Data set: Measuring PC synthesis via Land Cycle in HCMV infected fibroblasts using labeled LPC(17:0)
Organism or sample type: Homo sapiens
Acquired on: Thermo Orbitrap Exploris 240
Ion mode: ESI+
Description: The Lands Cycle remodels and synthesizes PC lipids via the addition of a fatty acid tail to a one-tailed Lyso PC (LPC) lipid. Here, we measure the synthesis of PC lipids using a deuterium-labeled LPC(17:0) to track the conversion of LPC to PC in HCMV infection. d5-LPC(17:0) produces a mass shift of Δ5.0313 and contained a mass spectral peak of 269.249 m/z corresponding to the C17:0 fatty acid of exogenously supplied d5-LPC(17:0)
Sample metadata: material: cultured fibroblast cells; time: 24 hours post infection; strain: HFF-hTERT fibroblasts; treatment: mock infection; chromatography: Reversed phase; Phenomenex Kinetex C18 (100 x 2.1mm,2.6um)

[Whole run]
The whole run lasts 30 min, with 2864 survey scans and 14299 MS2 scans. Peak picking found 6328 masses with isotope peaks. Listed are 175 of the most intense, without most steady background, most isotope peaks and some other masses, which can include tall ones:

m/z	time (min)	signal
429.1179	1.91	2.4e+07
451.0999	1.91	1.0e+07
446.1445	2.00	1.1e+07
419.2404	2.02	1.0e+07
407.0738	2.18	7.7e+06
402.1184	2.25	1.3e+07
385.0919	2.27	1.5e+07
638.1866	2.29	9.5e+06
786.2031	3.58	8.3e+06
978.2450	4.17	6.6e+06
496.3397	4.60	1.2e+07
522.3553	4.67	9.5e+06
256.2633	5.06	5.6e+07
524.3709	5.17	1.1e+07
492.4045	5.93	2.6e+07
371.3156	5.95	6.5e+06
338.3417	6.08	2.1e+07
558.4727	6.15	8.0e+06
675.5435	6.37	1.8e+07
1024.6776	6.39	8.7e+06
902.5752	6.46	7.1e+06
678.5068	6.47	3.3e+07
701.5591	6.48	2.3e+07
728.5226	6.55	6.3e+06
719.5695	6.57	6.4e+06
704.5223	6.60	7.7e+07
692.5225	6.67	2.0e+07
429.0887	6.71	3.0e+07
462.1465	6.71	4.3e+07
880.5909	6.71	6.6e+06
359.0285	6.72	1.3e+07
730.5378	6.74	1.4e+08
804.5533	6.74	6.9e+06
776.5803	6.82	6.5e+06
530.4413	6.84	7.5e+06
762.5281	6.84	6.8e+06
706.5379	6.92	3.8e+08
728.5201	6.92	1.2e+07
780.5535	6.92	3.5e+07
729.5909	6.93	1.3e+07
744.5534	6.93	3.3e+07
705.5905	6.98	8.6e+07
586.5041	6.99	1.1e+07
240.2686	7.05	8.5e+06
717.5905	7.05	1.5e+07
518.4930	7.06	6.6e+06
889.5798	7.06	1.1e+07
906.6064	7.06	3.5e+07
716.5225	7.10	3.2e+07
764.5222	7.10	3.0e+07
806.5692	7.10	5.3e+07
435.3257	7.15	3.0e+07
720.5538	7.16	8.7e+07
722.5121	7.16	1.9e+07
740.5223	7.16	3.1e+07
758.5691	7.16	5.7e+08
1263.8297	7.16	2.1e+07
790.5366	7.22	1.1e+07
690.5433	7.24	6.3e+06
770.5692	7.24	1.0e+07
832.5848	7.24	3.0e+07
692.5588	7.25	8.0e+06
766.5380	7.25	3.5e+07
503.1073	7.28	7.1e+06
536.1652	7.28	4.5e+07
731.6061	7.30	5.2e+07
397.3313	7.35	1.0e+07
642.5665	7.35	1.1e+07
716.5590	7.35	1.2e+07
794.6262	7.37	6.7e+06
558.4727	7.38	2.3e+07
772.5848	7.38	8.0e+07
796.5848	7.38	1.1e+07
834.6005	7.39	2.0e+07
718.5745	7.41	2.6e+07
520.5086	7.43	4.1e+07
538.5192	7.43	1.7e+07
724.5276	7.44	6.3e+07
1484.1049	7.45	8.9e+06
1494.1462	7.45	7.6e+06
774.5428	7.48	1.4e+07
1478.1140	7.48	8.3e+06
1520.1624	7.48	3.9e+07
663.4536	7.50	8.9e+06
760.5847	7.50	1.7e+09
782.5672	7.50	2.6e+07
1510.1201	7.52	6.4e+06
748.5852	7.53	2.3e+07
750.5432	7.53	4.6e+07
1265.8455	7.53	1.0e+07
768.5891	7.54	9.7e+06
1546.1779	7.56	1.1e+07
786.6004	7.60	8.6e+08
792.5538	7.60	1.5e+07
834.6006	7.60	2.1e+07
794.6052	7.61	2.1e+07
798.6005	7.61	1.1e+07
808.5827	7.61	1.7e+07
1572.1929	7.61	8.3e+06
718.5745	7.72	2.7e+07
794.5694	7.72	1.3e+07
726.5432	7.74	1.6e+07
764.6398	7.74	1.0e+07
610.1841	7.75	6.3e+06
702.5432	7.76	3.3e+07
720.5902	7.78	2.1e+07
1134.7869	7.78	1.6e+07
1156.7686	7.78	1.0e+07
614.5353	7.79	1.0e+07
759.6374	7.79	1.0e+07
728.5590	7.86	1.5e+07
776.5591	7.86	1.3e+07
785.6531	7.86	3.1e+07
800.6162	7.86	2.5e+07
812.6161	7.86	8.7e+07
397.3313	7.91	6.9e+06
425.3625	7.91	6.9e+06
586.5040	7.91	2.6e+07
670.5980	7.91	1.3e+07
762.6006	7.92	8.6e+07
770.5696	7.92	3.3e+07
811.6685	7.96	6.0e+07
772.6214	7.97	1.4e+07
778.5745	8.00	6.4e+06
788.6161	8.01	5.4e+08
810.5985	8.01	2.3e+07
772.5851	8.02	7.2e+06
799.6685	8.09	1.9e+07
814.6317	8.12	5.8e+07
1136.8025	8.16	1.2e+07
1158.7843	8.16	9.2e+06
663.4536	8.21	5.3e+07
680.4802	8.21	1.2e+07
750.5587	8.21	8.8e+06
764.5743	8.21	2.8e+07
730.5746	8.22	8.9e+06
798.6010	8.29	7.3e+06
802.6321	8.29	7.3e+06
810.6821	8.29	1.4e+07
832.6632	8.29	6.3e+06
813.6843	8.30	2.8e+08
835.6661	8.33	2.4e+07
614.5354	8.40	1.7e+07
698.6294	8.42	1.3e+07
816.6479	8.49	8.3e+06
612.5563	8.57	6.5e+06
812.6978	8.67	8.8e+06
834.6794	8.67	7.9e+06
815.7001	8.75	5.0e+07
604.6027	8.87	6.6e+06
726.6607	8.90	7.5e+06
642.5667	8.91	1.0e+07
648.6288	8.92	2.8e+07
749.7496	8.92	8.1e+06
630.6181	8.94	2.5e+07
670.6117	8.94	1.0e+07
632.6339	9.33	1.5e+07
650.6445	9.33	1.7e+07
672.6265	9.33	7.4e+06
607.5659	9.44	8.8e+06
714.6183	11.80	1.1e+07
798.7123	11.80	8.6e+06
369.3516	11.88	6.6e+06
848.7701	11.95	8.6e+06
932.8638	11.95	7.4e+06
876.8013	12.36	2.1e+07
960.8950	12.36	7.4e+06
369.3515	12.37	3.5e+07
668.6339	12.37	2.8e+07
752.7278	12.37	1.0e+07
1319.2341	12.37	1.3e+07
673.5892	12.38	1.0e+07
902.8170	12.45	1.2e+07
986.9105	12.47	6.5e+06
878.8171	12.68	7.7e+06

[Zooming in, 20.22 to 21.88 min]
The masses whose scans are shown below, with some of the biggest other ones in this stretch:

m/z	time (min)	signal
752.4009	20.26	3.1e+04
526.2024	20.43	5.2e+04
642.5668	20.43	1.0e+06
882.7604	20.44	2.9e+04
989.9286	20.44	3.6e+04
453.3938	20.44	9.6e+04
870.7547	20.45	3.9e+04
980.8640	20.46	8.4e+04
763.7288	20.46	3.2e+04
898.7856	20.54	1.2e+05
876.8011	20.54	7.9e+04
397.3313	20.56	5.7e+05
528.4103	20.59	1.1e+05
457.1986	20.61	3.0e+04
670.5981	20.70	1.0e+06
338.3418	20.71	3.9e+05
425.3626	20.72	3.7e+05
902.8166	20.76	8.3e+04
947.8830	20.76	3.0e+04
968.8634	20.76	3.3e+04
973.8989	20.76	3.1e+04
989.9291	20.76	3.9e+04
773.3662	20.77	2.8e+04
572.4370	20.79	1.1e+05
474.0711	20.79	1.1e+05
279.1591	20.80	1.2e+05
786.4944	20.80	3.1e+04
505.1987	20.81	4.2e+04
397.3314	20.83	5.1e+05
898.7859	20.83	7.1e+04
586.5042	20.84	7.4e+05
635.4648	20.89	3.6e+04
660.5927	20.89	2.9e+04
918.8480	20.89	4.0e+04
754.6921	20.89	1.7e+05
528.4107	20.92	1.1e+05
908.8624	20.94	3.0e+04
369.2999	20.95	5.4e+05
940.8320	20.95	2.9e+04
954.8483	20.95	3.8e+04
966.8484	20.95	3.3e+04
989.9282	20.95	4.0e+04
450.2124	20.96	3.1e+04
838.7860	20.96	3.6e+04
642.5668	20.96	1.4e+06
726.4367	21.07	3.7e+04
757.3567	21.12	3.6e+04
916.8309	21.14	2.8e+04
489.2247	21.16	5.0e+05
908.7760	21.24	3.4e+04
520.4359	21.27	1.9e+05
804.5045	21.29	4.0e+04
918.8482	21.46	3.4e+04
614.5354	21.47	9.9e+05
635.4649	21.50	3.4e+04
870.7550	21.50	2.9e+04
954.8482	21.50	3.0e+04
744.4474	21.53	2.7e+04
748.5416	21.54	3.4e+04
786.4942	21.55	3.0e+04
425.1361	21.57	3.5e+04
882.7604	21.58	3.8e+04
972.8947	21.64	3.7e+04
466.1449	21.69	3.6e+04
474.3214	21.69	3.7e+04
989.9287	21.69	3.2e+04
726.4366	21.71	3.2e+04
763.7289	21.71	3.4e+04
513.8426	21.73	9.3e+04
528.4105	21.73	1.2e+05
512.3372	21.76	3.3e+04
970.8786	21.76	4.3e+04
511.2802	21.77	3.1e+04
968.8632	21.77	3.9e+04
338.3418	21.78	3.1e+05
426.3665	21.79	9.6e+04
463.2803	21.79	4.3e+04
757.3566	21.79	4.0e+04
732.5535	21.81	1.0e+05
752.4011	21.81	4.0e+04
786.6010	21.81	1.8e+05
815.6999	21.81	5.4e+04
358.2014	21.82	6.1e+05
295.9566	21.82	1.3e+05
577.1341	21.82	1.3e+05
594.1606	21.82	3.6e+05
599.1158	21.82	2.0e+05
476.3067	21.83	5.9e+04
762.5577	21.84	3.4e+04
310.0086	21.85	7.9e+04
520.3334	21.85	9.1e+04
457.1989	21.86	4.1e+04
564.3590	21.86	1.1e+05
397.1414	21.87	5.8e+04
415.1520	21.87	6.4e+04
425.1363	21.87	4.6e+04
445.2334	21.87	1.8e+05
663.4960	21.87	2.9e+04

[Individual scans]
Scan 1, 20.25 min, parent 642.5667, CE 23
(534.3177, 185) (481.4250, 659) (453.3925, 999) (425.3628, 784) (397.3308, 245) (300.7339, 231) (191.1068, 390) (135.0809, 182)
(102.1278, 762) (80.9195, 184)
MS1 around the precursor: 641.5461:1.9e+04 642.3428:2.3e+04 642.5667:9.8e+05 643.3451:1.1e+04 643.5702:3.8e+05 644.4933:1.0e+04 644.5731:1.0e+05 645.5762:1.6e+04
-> The ion is C38H76NO6+. Class: Glycerolipids.
Assigned peaks: 135.0809 C9H11O+; 191.1068 C12H15O2+; 397.3308 C24H45O4+; 425.3628 C26H49O4+; 453.3925 C28H53O4+; 481.4250 C30H57O4+

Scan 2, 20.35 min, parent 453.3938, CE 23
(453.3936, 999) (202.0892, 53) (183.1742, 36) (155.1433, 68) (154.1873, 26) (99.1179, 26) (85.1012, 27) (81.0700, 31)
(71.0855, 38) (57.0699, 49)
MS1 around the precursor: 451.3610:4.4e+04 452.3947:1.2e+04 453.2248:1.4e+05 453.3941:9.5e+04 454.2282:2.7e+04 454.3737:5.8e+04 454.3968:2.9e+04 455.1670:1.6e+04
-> The ion is C28H53O4+.
Assigned peaks: 57.0699 C4H9+; 71.0855 C5H11+; 81.0700 C6H9+; 85.1012 C6H13+; 155.1433 C10H19O+; 183.1742 C12H23O+; 453.3936 precursor

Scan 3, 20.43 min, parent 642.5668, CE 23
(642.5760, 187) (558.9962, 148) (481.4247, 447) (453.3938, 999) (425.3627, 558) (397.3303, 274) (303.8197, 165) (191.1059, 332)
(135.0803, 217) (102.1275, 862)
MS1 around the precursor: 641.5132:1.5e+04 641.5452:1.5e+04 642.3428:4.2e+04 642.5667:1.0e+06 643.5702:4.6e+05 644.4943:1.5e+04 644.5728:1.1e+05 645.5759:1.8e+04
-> The ion is C38H76NO6+.
Assigned peaks: 135.0803 C9H11O+; 191.1059 C12H15O2+; 397.3303 C24H45O4+; 425.3627 C26H49O4+; 453.3938 C28H53O4+; 481.4247 C30H57O4+

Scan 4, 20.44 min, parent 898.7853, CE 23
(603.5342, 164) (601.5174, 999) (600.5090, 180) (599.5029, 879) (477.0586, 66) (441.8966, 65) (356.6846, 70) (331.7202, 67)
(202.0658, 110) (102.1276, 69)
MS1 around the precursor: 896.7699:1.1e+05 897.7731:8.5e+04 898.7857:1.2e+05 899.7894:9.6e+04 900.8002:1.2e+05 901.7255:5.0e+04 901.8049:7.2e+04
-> Level 3: TG 54:5 | C57H100O6 | [M+NH4]+.
Assigned peaks: 102.1276 C6H16N+; 202.0658 C15H8N+; 599.5029 C39H67O4+; 601.5174 C39H69O4+; 603.5342 C39H71O4+

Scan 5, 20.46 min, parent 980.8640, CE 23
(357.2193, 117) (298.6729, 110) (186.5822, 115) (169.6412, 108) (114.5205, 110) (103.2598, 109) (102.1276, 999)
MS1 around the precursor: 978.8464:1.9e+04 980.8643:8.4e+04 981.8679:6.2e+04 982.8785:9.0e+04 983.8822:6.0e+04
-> The ion is C63H114NO6+. Class: Glycerolipids.

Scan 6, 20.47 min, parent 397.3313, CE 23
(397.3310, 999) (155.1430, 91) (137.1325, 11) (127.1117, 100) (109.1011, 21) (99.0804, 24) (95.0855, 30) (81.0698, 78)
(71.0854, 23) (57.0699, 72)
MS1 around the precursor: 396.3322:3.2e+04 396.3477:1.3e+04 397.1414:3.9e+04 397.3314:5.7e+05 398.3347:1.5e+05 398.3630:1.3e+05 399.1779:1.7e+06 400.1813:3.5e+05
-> The ion is C24H45O4+.
Assigned peaks: 57.0699 C4H9+; 71.0854 C5H11+; 81.0698 C6H9+; 95.0855 C7H11+; 99.0804 C6H11O+; 109.1011 C8H13+; 127.1117 C8H15O+; 137.1325 C10H17+; 155.1430 C10H19O+; 397.3310 precursor

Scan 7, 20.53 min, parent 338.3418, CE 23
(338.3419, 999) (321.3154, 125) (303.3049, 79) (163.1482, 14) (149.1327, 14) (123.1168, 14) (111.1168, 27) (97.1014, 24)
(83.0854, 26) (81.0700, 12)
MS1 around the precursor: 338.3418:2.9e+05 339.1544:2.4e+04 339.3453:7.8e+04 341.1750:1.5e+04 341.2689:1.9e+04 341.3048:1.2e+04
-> The ion is C22H44NO+.
Assigned peaks: 81.0700 C6H9+; 83.0854 C6H11+; 97.1014 C7H13+; 111.1168 C8H15+; 123.1168 C9H15+; 149.1327 C11H17+; 163.1482 C12H19+; 303.3049 C22H39+ loss of H2O + NH3; 321.3154 C22H41O+ loss of NH3; 338.3419 precursor

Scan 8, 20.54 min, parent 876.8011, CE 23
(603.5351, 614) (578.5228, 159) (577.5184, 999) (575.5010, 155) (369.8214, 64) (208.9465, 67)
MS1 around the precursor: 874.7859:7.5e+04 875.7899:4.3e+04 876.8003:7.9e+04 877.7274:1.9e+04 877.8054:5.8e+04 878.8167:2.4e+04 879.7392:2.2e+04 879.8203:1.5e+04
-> [M+NH4]+ of TG 52:2, C55H102O6 (rule-based lipid annotation).
Assigned peaks: 577.5184 C37H69O4+; 603.5351 C39H71O4+

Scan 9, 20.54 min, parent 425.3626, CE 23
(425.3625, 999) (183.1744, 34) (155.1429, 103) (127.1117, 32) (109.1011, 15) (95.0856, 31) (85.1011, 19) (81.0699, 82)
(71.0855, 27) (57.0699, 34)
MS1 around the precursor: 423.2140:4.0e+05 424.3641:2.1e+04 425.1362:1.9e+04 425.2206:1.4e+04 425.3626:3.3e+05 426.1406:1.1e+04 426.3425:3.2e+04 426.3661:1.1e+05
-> The ion is C26H49O4+. Possibly formed in the source.
Assigned peaks: 57.0699 C4H9+; 71.0855 C5H11+; 81.0699 C6H9+; 85.1011 C6H13+; 95.0856 C7H11+; 109.1011 C8H13+; 127.1117 C8H15O+; 155.1429 C10H19O+; 183.1744 C12H23O+; 425.3625 precursor

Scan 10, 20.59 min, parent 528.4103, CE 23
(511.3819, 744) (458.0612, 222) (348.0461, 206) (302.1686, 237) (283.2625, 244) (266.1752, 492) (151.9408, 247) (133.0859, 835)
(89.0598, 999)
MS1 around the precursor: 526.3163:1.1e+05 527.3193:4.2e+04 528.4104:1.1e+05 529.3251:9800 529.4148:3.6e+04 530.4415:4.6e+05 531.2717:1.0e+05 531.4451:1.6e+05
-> The ion is C26H58NO9+. Class: Organooxygen compounds.
Assigned peaks: 89.0598 C4H9O2+; 133.0859 C6H13O3+; 266.1752 C15H24NO3+; 283.2625 C18H35O2+

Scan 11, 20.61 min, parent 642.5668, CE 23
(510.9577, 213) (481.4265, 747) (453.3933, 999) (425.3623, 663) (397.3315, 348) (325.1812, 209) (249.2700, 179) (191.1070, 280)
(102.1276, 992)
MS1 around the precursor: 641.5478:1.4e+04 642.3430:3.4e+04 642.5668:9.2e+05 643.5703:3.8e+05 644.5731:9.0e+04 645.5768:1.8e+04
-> The ion is C38H76NO6+. Class: Glycerolipids.
Assigned peaks: 191.1070 C12H15O2+; 397.3315 C24H45O4+; 425.3623 C26H49O4+; 453.3933 C28H53O4+

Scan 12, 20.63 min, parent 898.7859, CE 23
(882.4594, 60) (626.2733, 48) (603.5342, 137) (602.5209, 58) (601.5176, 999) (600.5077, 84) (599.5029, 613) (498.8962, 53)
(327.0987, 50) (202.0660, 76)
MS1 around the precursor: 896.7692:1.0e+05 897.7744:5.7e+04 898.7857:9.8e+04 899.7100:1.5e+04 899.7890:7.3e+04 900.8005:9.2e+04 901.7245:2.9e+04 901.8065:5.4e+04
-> Likely formula C57H100O6 ([M+NH4]+, ion C57H104NO6+).
Assigned peaks: 202.0660 C15H8N+; 599.5029 C39H67O4+; 601.5176 C39H69O4+; 603.5342 C39H71O4+

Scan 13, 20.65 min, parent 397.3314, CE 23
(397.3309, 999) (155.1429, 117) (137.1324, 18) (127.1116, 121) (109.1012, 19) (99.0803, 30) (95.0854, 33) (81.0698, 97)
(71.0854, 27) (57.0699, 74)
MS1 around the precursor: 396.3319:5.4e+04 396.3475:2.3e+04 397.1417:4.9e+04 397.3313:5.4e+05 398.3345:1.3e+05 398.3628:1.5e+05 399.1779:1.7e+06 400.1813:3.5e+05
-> The ion is C24H45O4+. Class: Fatty Acyls. Possibly formed in the source.
Assigned peaks: 57.0699 C4H9+; 71.0854 C5H11+; 81.0698 C6H9+; 95.0854 C7H11+; 99.0803 C6H11O+; 109.1012 C8H13+; 127.1116 C8H15O+; 137.1324 C10H17+; 155.1429 C10H19O+; 397.3309 precursor

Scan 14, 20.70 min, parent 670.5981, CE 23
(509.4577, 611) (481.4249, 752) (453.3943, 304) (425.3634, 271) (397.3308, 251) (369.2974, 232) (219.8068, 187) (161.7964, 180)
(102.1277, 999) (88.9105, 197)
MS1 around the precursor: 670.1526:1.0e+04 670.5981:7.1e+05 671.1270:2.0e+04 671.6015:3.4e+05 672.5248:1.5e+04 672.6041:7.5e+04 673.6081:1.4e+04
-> The ion is C40H80NO6+.
Assigned peaks: 397.3308 C24H45O4+; 425.3634 C26H49O4+; 453.3943 C28H53O4+; 481.4249 C30H57O4+

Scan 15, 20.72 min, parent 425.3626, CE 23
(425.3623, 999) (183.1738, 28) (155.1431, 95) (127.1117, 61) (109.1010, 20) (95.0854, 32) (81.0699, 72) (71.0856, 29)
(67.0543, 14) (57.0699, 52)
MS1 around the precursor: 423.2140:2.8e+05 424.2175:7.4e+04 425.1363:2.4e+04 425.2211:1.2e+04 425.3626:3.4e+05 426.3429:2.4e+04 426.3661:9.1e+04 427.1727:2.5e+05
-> The ion is C26H49O4+. Possibly formed in the source.
Assigned peaks: 57.0699 C4H9+; 67.0543 C5H7+; 71.0856 C5H11+; 81.0699 C6H9+; 95.0854 C7H11+; 109.1010 C8H13+; 127.1117 C8H15O+; 155.1431 C10H19O+; 183.1738 C12H23O+; 425.3623 precursor

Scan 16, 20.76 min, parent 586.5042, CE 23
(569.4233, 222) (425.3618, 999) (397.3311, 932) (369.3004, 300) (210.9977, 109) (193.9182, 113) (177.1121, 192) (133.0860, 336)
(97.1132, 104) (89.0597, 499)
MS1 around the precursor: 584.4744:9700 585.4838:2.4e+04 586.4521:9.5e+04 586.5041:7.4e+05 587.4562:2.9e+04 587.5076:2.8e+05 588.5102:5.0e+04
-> Best ion formula, uncertain: C34H68NO6+.
Assigned peaks: 369.3004 C22H41O4+; 397.3311 C24H45O4+; 425.3618 C26H49O4+

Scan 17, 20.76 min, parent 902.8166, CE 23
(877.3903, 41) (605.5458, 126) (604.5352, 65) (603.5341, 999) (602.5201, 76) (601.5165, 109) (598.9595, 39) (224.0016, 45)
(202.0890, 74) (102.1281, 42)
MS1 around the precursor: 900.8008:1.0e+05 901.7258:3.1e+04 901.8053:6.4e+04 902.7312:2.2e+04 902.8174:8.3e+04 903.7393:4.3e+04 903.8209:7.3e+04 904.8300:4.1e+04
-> triacylglycerol; TG 54:3; C57H104O6; [M+NH4]+.
Assigned peaks: 102.1281 C6H16N+; 603.5341 C39H71O4+

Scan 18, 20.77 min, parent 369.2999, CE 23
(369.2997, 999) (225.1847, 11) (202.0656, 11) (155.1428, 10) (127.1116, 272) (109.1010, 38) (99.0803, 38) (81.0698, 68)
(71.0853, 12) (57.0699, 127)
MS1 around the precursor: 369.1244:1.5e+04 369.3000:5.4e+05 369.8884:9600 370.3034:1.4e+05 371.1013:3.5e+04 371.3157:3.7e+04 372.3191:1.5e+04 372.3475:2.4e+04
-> The ion is C22H41O4+.
Assigned peaks: 57.0699 C4H9+; 71.0853 C5H11+; 81.0698 C6H9+; 99.0803 C6H11O+; 109.1010 C8H13+; 127.1116 C8H15O+; 225.1847 C14H25O2+; 369.2997 precursor

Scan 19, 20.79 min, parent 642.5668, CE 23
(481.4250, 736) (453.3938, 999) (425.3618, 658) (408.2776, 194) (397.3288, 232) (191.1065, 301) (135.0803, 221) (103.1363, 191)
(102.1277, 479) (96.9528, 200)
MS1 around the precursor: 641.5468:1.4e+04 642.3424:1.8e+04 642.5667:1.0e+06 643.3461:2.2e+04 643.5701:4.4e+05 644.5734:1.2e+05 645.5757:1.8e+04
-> The ion is C38H76NO6+.
Assigned peaks: 135.0803 C9H11O+; 191.1065 C12H15O2+; 425.3618 C26H49O4+; 453.3938 C28H53O4+; 481.4250 C30H57O4+

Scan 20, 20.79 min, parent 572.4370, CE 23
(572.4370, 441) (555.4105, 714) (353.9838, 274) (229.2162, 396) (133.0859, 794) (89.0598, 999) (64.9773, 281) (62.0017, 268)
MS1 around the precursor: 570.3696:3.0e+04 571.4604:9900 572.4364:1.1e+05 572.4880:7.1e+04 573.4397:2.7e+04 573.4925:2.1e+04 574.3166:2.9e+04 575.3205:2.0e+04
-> The ion is C28H62NO10+.
Assigned peaks: 89.0598 C4H9O2+; 133.0859 C6H13O3+; 229.2162 C14H29O2+; 555.4105 C28H59O10+ loss of NH3; 572.4370 precursor

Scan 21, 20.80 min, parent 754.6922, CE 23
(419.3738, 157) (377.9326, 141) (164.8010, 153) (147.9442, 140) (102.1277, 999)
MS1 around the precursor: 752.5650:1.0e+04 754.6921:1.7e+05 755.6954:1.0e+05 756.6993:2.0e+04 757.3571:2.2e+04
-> The ion is C46H92NO6+.
Assigned peaks: 419.3738 C24H51O5+

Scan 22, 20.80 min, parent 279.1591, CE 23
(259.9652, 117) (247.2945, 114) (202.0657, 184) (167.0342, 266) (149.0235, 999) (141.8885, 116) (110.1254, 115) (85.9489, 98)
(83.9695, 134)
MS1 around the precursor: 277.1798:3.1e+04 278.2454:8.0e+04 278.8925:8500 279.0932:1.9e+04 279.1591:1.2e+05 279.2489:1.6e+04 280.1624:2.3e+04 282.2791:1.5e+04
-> Likely formula C16H22O4 ([M+H]+, ion C16H23O4+).
Ranked candidates for C16H22O4 [M+H]+: Octyl hydrogen phthalate, CCCCCCCCOC(=O)c1ccccc1C(=O)O: 0.27; Diisobutyl phthalate, CC(C)COC(=O)c1ccccc1C(=O)OCC(C)C: 0.05; Dibutyl phthalate, CCCCOC(=O)c1ccccc1C(=O)OCCCC: 0.03; something else: 0.65
Assigned peaks: 149.0235 C8H5O3+; 167.0342 C8H7O4+

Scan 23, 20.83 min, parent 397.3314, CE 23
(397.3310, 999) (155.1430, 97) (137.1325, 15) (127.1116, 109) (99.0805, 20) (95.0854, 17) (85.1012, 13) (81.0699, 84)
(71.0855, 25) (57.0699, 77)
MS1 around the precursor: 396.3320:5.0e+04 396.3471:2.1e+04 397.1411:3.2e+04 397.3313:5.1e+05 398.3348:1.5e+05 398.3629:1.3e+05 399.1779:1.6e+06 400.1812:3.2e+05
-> The ion is C24H45O4+. Class: Fatty Acyls. Possibly formed in the source.
Assigned peaks: 57.0699 C4H9+; 71.0855 C5H11+; 81.0699 C6H9+; 85.1012 C6H13+; 95.0854 C7H11+; 99.0805 C6H11O+; 127.1116 C8H15O+; 137.1325 C10H17+; 155.1430 C10H19O+; 397.3310 precursor

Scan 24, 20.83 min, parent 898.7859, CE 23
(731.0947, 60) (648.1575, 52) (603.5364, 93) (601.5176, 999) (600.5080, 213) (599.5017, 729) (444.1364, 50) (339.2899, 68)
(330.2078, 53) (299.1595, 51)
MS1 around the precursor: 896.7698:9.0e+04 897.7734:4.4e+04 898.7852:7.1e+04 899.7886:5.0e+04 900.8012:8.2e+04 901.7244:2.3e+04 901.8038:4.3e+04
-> Likely formula C57H100O6 ([M+NH4]+, ion C57H104NO6+).
Assigned peaks: 339.2899 C21H39O3+; 599.5017 C39H67O4+; 601.5176 C39H69O4+

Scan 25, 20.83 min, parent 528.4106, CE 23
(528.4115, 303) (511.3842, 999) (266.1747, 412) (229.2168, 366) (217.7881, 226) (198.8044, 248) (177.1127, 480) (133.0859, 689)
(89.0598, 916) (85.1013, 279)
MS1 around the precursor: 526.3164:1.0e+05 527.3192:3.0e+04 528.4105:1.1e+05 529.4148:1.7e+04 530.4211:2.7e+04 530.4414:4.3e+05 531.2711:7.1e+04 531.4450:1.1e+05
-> The ion is C26H58NO9+. Class: Organooxygen compounds.
Assigned peaks: 85.1013 C6H13+; 89.0598 C4H9O2+; 133.0859 C6H13O3+; 177.1127 C8H17O4+; 229.2168 C14H29O2+; 266.1747 C15H24NO3+; 511.3842 C26H55O9+ loss of NH3; 528.4115 precursor

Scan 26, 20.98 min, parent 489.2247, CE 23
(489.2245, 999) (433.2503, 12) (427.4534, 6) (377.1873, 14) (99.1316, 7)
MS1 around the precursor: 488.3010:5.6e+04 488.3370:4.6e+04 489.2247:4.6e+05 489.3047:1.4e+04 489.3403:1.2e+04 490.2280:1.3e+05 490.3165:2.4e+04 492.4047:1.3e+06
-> Best ion formula, uncertain: C28H34NaO6+.

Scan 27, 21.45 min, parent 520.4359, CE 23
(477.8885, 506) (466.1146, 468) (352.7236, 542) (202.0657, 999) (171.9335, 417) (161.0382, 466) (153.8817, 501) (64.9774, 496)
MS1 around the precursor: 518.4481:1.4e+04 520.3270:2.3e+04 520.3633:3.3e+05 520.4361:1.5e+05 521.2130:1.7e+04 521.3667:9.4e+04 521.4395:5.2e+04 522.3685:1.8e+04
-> Best ion formula, uncertain: C32H58NO4+. Some main peaks are unassigned, so the spectrum may be mixed. The spectrum may be mixed.

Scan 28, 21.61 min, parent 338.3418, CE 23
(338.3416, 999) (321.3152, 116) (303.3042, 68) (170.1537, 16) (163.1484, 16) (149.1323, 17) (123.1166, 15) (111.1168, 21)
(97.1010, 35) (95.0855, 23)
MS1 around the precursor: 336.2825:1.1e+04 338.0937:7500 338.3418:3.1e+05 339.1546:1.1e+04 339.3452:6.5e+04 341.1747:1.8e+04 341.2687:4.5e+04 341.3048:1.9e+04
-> Likely formula C22H43NO ([M+H]+, ion C22H44NO+).
Assigned peaks: 95.0855 C7H11+; 97.1010 C7H13+; 111.1168 C8H15+; 123.1166 C9H15+; 149.1323 C11H17+; 163.1484 C12H19+; 170.1537 C10H20NO+; 303.3042 C22H39+ loss of H2O + NH3; 321.3152 C22H41O+ loss of NH3; 338.3416 precursor

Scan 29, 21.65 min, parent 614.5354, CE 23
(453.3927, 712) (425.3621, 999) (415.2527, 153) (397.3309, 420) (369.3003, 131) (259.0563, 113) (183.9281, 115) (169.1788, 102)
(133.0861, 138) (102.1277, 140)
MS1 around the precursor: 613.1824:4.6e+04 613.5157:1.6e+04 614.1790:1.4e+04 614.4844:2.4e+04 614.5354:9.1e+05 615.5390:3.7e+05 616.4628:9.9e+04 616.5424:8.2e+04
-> Likely formula C36H68O6 ([M+NH4]+, ion C36H72NO6+).
Assigned peaks: 369.3003 C22H41O4+; 397.3309 C24H45O4+; 425.3621 C26H49O4+; 453.3927 C28H53O4+

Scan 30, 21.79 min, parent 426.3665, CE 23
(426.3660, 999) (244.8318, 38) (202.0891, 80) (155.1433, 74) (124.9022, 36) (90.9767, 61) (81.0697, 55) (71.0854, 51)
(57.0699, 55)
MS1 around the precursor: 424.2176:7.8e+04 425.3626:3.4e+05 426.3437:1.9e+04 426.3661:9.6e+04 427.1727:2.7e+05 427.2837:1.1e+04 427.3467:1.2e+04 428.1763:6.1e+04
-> The ion is C26H49O4+. The selected precursor is its M+1 isotope peak.

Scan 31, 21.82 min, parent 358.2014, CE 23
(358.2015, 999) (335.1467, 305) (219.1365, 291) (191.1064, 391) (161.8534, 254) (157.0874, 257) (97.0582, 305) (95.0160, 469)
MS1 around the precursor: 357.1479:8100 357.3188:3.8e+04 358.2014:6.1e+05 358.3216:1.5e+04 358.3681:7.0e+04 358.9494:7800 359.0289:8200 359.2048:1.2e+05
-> Best ion formula, uncertain: C21H28NO4+. A better scan would help confirm this.

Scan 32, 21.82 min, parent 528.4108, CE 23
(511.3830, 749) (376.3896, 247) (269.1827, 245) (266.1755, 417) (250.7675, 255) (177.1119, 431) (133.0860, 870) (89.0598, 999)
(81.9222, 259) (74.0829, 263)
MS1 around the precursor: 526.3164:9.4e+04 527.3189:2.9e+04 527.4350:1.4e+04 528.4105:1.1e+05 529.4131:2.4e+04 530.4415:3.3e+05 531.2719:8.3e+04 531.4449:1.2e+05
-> Best ion formula, uncertain: C26H58NO9+.
Assigned peaks: 89.0598 C4H9O2+; 133.0860 C6H13O3+; 177.1119 C8H17O4+; 266.1755 C15H24NO3+; 511.3830 C26H55O9+ loss of NH3

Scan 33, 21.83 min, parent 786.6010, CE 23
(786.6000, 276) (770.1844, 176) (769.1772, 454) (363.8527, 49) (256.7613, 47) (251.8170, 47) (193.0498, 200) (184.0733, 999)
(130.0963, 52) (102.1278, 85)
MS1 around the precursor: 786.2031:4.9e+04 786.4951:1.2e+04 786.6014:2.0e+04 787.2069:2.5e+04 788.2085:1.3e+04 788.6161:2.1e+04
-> Best ion formula, uncertain: C44H85NO8P+. Class: Glycerophospholipids. The spectrum may be mixed.
Assigned peaks: 102.1278 C6H16N+; 184.0733 C5H15NO4P+; 193.0498 C10H9O4+; 786.6000 precursor

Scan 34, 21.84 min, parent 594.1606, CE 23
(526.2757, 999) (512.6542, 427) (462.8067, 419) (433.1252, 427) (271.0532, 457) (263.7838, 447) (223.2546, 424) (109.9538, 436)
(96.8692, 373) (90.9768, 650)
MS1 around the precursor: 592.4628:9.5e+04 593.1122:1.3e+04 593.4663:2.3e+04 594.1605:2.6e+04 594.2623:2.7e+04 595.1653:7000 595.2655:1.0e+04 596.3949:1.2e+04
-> Best ion formula, uncertain: C30H28NO12+. A better scan would help confirm this. The spectrum may be mixed.

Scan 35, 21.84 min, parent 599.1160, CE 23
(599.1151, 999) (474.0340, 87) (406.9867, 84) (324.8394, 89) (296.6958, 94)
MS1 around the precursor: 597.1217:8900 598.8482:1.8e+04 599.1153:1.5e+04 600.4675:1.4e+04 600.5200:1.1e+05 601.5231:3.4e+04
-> Appears at about the same time as scan 34, and together they fit one molecule, C30H24O12, as [M+NH4]+ there and [M+Na]+ here. Without that clue: Likely inorganic or metal-containing ion. The spectrum may be mixed.

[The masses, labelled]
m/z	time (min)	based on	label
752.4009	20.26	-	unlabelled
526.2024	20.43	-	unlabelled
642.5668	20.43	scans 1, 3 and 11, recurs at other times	C38H76NO6+ (perhaps background, or a peak's tail)
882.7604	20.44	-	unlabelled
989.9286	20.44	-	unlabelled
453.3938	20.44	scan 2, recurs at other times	C28H53O4+ (perhaps background, or a peak's tail)
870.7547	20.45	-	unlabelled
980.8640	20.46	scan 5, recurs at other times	C63H114NO6+ (perhaps background, or a peak's tail)
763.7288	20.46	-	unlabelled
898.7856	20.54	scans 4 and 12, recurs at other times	TG 54:5, C57H100O6 [M+NH4]+ (perhaps background, or a peak's tail)
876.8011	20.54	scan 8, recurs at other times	TG 52:2, C55H102O6 [M+NH4]+ (perhaps background, or a peak's tail)
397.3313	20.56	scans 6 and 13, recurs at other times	C24H45O4+ (perhaps background, or a peak's tail)
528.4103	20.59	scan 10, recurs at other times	C26H58NO9+ (perhaps background, or a peak's tail)
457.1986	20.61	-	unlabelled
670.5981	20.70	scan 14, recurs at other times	C40H80NO6+ (perhaps background, or a peak's tail)
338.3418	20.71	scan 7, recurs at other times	C22H44NO+ (perhaps background, or a peak's tail)
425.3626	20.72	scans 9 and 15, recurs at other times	C26H49O4+ (perhaps background, or a peak's tail)
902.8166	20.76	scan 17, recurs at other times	TG 54:3, C57H104O6 [M+NH4]+ (perhaps background, or a peak's tail)
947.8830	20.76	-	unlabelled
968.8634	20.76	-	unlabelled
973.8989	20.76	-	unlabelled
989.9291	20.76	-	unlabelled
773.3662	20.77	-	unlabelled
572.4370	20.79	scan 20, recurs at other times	C28H62NO10+ (perhaps background, or a peak's tail)
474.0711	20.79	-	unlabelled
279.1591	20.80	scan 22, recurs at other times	probably C16H22O4 [M+H]+ (perhaps background, or a peak's tail)
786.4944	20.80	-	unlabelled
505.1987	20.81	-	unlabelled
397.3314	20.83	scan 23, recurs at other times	C24H45O4+ (perhaps background, or a peak's tail)
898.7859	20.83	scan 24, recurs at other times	probably C57H100O6 [M+NH4]+ (perhaps background, or a peak's tail)
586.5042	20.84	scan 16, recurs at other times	tentatively C34H68NO6+ (perhaps background, or a peak's tail)
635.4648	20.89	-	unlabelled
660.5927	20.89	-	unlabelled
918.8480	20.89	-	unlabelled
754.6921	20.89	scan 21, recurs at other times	C46H92NO6+ (perhaps background, or a peak's tail)
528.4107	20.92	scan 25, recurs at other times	C26H58NO9+ (perhaps background, or a peak's tail)
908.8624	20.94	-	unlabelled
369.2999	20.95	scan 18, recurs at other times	C22H41O4+ (perhaps background, or a peak's tail)
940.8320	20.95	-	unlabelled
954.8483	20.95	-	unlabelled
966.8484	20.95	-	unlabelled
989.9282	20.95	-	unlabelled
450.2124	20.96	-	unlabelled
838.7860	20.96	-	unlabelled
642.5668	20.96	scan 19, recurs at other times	C38H76NO6+ (perhaps background, or a peak's tail)
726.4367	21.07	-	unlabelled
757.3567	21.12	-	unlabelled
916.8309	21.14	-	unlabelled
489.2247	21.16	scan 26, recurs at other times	tentatively C28H34NaO6+ (perhaps background, or a peak's tail)
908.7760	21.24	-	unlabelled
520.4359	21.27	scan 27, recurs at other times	tentatively C32H58NO4+ (the spectrum may be mixed) (perhaps background, or a peak's tail)
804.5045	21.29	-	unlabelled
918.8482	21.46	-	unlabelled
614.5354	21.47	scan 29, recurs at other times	probably C36H68O6 [M+NH4]+ (perhaps background, or a peak's tail)
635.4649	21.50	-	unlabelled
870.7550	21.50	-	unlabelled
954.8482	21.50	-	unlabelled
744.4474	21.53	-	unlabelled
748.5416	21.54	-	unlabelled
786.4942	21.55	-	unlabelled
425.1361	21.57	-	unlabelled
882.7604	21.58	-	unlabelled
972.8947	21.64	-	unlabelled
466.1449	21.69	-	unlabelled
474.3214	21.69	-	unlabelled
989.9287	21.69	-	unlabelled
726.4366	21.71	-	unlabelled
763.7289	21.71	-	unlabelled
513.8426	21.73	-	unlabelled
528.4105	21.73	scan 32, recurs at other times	tentatively C26H58NO9+ (perhaps background, or a peak's tail)
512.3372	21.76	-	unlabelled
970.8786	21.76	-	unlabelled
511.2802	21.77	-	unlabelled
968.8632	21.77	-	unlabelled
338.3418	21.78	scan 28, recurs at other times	probably C22H43NO [M+H]+ (perhaps background, or a peak's tail)
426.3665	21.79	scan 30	perhaps an isotope peak of C26H49O4+
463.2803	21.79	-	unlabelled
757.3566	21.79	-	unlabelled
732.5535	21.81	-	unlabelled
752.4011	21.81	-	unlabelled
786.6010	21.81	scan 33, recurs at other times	tentatively C44H85NO8P+ (the spectrum may be mixed) (perhaps background, or a peak's tail)
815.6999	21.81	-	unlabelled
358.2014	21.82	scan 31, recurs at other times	tentatively C21H28NO4+ (perhaps background, or a peak's tail)
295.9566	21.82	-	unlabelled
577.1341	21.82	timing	probably [M+H]+ of the molecule that gives 594.1606 (tentatively C30H24O12)
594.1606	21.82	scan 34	tentatively C30H28NO12+ (the spectrum may be mixed), which with 577.1341 and 599.1158 fits [M+NH4]+ of C30H24O12
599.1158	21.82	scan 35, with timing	probably [M+Na]+ of the molecule that gives 594.1606 (tentatively C30H24O12)
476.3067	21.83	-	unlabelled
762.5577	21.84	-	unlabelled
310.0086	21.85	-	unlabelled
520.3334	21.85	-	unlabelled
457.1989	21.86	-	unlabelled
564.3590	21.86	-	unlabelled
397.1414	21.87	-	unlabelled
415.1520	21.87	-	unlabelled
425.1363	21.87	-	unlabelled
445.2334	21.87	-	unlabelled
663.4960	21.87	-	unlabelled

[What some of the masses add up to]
- At 21.82 min, 3 masses probably come from one molecule, C30H24O12: 594.1606 [M+NH4]+, 577.1341 [M+H]+ and 599.1158 [M+Na]+.